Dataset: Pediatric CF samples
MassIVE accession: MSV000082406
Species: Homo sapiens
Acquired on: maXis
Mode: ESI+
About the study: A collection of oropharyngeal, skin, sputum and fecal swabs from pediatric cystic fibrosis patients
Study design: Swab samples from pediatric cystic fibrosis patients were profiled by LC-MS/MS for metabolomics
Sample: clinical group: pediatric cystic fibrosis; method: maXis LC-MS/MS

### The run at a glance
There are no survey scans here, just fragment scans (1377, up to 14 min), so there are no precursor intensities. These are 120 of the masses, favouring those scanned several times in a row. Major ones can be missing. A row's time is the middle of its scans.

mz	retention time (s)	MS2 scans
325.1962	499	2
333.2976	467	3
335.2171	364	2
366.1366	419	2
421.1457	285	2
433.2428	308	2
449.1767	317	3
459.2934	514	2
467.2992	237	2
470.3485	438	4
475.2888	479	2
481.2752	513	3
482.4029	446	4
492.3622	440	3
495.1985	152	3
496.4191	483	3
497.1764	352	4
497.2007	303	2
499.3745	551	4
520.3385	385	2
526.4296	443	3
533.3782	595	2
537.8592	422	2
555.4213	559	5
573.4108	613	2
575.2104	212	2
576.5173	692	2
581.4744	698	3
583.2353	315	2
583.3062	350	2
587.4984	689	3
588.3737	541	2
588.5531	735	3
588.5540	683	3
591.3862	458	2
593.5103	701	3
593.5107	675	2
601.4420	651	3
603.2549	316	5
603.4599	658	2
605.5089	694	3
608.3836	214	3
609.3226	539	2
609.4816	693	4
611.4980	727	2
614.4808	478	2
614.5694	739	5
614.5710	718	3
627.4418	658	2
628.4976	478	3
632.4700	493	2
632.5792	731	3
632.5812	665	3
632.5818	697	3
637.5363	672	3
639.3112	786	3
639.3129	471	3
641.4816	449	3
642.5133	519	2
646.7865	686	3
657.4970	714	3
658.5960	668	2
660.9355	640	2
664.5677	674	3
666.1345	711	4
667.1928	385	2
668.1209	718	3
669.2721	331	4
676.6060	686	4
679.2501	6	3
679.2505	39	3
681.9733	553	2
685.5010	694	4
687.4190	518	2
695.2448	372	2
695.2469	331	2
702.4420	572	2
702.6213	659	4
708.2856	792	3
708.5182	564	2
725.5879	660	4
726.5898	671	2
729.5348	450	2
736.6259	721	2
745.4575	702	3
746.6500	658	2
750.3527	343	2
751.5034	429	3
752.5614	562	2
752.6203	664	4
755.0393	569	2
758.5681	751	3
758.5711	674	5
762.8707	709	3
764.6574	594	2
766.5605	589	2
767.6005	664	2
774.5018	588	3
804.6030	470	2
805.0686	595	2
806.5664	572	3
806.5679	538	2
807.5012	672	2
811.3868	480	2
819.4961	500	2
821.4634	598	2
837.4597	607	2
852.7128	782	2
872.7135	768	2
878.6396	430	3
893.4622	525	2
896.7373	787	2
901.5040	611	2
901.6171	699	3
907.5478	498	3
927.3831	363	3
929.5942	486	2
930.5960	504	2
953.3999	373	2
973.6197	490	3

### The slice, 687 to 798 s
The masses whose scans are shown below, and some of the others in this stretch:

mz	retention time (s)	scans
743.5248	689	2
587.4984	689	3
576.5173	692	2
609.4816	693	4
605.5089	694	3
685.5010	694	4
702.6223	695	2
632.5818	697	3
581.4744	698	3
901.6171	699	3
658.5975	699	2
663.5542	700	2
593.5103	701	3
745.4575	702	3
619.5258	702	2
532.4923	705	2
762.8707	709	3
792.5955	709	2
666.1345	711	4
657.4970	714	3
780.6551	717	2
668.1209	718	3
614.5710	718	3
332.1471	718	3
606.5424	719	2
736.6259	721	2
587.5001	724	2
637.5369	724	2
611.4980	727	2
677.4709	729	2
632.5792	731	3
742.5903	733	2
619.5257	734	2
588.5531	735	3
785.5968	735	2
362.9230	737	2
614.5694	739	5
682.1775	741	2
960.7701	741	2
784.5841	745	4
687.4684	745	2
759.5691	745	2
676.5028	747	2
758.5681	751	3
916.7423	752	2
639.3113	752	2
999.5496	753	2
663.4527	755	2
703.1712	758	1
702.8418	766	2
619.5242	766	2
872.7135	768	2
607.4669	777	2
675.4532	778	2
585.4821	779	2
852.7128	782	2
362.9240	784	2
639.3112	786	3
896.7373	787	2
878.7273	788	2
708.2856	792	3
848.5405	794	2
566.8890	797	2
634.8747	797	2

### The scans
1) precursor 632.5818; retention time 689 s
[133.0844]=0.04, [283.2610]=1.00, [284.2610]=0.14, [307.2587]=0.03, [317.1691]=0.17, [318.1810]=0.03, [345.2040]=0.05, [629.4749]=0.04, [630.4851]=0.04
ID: C37H78NO6+; most likely C37H74O6 as [M+NH4]+. No structure assigned. Confidence 0.95. Class: Fatty Acyls.
Assigned peaks: 283.2610 C18H35O2+
Ranked candidates for C37H74O6 [M+NH4]+: CCCCCCCCCCCCCCCC(=O)OCCOCCOCCOCCOCCCCCCCCCCCCC (50%); not listed (50%)

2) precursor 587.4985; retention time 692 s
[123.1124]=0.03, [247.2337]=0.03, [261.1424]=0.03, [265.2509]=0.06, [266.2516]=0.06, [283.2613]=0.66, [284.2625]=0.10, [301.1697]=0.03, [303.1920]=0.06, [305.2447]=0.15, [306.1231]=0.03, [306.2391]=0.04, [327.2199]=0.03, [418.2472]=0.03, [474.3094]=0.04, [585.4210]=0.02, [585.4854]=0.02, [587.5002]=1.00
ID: The ion is C36H68NaO4+. Confidence 0.92.
Assigned peaks: 265.2509 C18H33O+; 283.2613 C18H35O2+; 303.1920 C17H28NaO3+; 305.2447 C18H34NaO2+; 587.5002 C36H68NaO4+ (precursor)

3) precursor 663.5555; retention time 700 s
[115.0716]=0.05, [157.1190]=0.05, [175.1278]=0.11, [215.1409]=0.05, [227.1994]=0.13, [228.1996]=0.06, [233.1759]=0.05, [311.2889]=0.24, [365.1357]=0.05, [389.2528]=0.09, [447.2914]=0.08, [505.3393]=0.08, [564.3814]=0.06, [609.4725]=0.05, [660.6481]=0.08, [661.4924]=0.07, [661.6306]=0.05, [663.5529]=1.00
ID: Best ion formula, uncertain: C41H75O6+. A better scan would help confirm this.

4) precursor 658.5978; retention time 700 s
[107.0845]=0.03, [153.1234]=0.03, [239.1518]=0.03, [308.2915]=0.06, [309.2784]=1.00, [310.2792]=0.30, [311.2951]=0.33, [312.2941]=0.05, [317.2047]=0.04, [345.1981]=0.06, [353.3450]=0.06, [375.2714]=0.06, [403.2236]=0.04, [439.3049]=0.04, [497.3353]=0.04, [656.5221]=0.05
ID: Best ion formula, uncertain: C39H80NO6+. Confidence 0.59.
Assigned peaks: 309.2784 C20H37O2+; 311.2951 C20H39O2+; 375.2714 C20H39O6+
Ranked candidates for C39H76O6 [M+NH4]+: CCCCCCCCC=CCCCCCCCC(=O)OCCOCCOCCOCCOCCCCCCCCCCCCC (in silico) (15%); not listed (85%)

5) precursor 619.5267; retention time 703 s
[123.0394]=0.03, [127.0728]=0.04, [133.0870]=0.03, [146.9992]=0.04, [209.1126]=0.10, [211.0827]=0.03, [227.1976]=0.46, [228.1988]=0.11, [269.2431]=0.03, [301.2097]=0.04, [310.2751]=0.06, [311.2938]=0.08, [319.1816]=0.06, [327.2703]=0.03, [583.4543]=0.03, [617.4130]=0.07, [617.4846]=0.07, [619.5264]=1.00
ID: Best ion formula, uncertain: C37H72NaO5+. This ion alone may not settle the call.

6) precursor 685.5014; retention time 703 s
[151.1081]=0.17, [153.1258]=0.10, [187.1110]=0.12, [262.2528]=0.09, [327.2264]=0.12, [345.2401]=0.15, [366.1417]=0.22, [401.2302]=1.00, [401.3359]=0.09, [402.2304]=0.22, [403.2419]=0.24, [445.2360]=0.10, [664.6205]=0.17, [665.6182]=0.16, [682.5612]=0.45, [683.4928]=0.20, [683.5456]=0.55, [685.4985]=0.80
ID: No confident match or formula.

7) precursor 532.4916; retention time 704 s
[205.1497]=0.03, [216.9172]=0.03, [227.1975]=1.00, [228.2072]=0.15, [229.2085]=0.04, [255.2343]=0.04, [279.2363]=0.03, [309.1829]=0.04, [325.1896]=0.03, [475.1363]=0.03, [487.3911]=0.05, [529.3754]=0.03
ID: The ion is C31H66NO5+. A better scan would help confirm this. Much of the strong signal is not assigned to this ion.

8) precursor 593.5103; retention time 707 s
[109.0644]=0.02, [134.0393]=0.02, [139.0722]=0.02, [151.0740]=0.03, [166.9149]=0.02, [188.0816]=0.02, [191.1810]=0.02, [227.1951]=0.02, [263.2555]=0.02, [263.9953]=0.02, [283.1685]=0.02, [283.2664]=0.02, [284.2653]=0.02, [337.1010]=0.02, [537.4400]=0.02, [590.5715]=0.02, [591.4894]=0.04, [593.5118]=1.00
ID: Best ion formula, uncertain: C35H70NaO5+. This ion alone may not settle the call.

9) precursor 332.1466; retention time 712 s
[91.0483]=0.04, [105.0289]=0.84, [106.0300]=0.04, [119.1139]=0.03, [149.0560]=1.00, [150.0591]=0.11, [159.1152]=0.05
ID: Best ion formula, uncertain: C18H22NO5+. A better scan would help confirm this. Much of the strong signal is not assigned to this ion.

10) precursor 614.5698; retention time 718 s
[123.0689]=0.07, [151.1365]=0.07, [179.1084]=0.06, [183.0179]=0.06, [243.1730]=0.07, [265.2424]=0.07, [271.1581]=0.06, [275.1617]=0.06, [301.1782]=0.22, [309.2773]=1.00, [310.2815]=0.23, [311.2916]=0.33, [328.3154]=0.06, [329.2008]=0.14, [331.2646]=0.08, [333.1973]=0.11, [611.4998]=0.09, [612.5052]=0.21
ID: Best ion formula, uncertain: C37H76NO5+. A better scan would help confirm this.

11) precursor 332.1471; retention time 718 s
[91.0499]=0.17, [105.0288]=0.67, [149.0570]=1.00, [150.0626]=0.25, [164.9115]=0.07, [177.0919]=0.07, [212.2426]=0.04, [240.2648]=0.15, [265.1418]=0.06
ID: The ion is C18H22NO5+. A better scan would help confirm this. Much of the strong signal is not assigned to this ion.

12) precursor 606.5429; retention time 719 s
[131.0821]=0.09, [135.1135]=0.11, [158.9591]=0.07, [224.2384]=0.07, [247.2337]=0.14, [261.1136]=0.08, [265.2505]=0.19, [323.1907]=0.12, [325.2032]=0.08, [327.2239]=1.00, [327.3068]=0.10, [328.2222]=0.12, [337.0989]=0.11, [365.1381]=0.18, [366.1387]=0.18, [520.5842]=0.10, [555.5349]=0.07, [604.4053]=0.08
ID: Best ion formula, uncertain: C38H72NO4+. Much of the strong signal is not assigned to this ion.

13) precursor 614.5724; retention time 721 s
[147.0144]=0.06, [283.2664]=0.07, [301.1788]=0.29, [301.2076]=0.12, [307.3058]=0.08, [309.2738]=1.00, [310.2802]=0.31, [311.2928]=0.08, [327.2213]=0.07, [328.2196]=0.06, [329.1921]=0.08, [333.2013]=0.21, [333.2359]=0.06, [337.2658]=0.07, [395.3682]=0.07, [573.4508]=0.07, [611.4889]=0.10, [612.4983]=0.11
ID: Best ion formula, uncertain: C37H76NO5+. A better scan would help confirm this. Much of the strong signal is not assigned to this ion.

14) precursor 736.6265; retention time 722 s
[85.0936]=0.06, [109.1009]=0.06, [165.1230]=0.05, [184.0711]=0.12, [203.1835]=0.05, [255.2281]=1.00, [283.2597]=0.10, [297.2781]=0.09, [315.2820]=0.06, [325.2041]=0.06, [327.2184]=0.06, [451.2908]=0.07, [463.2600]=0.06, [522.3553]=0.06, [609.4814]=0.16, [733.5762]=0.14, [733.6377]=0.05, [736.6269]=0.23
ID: Small ions: 165.1230 C6H17N2O3+, 109.1009 C8H13+.

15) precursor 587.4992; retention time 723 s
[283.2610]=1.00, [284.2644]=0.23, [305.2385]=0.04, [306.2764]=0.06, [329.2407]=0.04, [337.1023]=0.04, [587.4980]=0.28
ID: Best ion formula, uncertain: C36H68NaO4+. Confidence 0.57.
Assigned peaks: 283.2610 C18H35O2+; 587.4980 C36H68NaO4+ (precursor)

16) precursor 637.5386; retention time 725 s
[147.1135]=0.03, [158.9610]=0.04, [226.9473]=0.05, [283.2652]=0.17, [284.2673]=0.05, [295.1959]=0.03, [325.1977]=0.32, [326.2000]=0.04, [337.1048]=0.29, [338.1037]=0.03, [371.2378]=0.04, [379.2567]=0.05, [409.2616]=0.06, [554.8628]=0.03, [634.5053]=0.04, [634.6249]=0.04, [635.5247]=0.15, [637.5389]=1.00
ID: Best ion formula, uncertain: C39H73O6+. A better scan would help confirm this.

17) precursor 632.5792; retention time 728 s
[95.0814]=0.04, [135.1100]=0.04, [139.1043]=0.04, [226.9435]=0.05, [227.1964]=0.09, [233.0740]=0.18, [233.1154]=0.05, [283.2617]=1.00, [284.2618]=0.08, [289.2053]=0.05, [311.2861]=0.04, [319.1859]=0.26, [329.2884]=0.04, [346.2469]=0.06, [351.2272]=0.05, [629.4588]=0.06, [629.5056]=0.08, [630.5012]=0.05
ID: [M+NH4]+ of C37H74O6; a weak lead is CCCCCCCCCCCCCCCC(=O)OCCOCCOCCOCCOCCCCCCCCCCCCC or something close to it. Confidence 0.51. Class: Fatty Acyls. A better scan would help confirm this.
Assigned peaks: 283.2617 C18H35O2+
Ranked candidates for C37H74O6 [M+NH4]+: CCCCCCCCCCCCCCCC(=O)OCCOCCOCCOCCOCCCCCCCCCCCCC (36%); not listed (64%)

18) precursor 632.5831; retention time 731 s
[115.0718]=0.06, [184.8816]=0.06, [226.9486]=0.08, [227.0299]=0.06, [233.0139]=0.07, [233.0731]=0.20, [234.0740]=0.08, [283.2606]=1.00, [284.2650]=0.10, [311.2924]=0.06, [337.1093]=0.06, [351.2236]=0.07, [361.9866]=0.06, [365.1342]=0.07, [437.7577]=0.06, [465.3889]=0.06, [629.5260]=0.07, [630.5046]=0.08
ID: The ion is C37H78NO6+. A better scan would help confirm this.

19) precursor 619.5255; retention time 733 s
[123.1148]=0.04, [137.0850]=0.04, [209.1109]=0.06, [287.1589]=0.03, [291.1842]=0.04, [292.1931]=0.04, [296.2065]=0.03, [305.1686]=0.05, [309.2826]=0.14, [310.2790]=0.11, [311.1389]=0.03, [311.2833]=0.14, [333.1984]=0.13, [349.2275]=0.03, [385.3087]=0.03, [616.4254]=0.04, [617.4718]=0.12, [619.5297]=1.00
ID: Best ion formula, uncertain: C39H71O5+. A better scan would help confirm this.

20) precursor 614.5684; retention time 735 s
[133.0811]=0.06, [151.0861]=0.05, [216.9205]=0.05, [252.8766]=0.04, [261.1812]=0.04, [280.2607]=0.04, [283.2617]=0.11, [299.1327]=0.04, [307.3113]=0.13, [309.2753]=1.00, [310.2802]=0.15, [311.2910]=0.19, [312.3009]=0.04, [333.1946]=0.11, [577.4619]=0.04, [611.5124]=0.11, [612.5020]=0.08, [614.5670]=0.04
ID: Best ion formula, uncertain: C37H76NO5+. A better scan would help confirm this. Much of the strong signal is not assigned to this ion.

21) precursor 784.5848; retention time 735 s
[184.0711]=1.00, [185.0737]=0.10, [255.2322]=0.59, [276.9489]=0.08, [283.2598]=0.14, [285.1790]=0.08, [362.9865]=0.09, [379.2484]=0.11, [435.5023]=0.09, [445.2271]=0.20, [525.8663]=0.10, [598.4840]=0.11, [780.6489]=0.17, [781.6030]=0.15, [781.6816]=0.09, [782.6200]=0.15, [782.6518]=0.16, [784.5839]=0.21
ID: Best ion formula, uncertain: C44H83NO8P+.

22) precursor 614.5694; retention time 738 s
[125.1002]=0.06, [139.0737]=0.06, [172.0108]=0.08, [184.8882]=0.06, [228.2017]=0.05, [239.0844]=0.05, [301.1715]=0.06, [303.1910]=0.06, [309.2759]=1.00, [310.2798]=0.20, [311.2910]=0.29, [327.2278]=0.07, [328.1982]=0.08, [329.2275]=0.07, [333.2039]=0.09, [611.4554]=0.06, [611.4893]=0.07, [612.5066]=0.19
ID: Best ion formula, uncertain: C37H76NO5+. A better scan would help confirm this.

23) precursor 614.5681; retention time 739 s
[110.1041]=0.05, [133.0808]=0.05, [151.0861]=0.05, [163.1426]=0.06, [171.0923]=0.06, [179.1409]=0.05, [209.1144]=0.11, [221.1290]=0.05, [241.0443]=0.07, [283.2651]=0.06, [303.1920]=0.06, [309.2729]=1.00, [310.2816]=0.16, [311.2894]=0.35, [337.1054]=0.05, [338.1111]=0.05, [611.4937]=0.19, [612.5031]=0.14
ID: Best ion formula, uncertain: C37H76NO5+. A better scan would help confirm this. Much of the strong signal is not assigned to this ion.

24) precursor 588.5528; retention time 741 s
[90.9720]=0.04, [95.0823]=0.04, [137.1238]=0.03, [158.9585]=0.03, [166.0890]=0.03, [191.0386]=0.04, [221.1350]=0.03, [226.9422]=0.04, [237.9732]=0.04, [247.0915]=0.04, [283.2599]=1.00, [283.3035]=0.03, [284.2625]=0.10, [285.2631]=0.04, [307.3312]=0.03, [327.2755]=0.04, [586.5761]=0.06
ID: Best ion formula, uncertain: C35H74NO5+. A better scan would help confirm this. Much of the strong signal is not assigned to this ion.

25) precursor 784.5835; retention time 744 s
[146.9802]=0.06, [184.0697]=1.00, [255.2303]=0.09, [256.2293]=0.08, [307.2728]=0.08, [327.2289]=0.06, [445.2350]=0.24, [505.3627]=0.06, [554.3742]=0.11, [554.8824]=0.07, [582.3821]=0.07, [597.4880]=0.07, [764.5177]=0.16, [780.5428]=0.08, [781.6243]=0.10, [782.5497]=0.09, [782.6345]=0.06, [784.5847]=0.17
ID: Best ion formula, uncertain: C44H83NO8P+.

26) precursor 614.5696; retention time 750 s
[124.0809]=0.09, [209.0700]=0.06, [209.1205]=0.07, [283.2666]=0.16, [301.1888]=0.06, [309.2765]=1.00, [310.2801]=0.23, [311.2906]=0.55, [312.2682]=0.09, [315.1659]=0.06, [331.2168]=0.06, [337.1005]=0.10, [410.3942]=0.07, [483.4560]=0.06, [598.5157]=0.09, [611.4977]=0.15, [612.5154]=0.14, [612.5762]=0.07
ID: Best ion formula, uncertain: C37H76NO5+. Much of the strong signal is not assigned to this ion.

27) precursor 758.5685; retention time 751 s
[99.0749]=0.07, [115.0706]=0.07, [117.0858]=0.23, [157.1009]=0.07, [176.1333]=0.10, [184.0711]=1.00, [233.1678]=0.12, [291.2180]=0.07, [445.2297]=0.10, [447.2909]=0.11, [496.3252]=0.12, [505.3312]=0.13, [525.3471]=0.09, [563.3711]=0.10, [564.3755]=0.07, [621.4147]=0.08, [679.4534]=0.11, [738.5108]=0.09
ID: The ion is C42H81NO8P+. A better scan would help confirm this.

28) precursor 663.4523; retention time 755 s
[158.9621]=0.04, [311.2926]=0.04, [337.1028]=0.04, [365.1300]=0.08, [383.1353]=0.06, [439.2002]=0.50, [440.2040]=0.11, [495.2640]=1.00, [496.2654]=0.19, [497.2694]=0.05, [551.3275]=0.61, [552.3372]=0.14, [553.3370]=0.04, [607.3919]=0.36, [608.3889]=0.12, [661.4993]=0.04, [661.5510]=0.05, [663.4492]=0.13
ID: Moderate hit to Tris(2,4-di-tert-butylphenyl)phosphate, CC(C)(C)c1ccc(OP(=O)(Oc2ccc(C(C)(C)C)cc2C(C)(C)C)Oc2ccc(C(C)(C)C)cc2C(C)(C)C)c(C(C)(C)C)c1; C42H63O4P as [M+H]+. The formula is firmer than the structure. Class: Organic acids and derivatives > Organic phosphoric acids and derivatives.
Assigned peaks: 439.2002 C26H32O4P+; 495.2640 C30H40O4P+; 551.3275 C34H48O4P+; 552.3372 C34H49O4P+•; 607.3919 C38H56O4P+ (loss of C4H8); 663.4492 C42H64O4P+ (precursor)

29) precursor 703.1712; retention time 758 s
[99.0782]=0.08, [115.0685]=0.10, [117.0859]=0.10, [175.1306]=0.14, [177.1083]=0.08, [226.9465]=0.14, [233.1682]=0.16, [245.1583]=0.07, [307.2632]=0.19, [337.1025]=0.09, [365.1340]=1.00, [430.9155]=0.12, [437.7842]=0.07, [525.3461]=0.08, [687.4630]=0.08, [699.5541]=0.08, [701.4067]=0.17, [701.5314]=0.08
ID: Unassigned.

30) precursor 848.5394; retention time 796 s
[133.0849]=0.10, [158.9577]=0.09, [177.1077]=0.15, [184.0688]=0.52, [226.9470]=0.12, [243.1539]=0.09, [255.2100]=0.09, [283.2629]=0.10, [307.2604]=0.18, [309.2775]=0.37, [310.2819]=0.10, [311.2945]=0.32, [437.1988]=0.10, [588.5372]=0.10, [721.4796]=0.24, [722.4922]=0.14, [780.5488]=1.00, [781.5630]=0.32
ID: Best ion formula, uncertain: C45H80NNaO10P+. This ion alone may not settle the call. Confidence 0.62.
Assigned peaks: 255.2100 C19H27+; 283.2629 C18H35O2+; 307.2604 C18H36NaO2+; 309.2775 C20H37O2+; 311.2945 C20H39O2+

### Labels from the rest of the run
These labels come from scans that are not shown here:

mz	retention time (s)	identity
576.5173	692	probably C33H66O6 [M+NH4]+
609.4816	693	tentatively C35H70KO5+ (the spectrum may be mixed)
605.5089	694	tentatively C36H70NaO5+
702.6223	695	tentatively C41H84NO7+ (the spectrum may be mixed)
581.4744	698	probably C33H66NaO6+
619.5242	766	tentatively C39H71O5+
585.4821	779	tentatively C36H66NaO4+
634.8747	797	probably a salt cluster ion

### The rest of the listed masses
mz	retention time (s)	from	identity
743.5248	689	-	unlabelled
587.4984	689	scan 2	C36H68NaO4+
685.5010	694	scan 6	unlabelled
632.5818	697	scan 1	probably C37H74O6 [M+NH4]+
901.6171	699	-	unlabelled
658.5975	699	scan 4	tentatively C39H80NO6+
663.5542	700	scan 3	tentatively C41H75O6+
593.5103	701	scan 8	tentatively C35H70NaO5+
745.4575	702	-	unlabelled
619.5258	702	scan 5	tentatively C37H72NaO5+
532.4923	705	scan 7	probably C31H66NO5+ (the spectrum may be mixed)
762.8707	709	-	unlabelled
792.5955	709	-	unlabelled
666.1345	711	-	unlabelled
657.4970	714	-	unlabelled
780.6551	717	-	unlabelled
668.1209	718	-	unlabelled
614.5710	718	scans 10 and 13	tentatively C37H76NO5+
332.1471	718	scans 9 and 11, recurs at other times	tentatively C18H22NO5+ (the spectrum may be mixed) (perhaps background, or a peak's tail)
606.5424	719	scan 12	tentatively C38H72NO4+ (the spectrum may be mixed)
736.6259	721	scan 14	unlabelled
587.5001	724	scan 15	tentatively C36H68NaO4+
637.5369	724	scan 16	tentatively C39H73O6+
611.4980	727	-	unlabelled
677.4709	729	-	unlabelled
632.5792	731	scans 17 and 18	tentatively CCCCCCCCCCCCCCCC(=O)OCCOCCOCCOCCOCCCCCCCCCCCCC or an isomer, C37H74O6 [M+NH4]+, usually a lab contaminant
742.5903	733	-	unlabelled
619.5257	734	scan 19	tentatively C39H71O5+
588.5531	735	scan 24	tentatively C35H74NO5+ (the spectrum may be mixed)
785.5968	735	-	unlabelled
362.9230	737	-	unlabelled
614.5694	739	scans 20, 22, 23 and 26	tentatively C37H76NO5+ (the spectrum may be mixed)
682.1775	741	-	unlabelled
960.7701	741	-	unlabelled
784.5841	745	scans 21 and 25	tentatively C44H83NO8P+
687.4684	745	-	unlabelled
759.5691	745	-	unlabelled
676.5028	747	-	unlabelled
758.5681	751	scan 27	probably C42H81NO8P+
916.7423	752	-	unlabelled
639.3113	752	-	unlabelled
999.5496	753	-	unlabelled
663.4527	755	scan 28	tentatively Tris(2,4-di-tert-butylphenyl)phosphate or an isomer, C42H63O4P [M+H]+, usually a lab contaminant
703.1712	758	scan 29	unlabelled
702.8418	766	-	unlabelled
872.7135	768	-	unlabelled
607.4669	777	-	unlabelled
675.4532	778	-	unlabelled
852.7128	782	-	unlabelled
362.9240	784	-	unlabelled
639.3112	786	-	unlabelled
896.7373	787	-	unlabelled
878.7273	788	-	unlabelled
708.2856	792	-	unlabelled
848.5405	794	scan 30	tentatively C45H80NNaO10P+
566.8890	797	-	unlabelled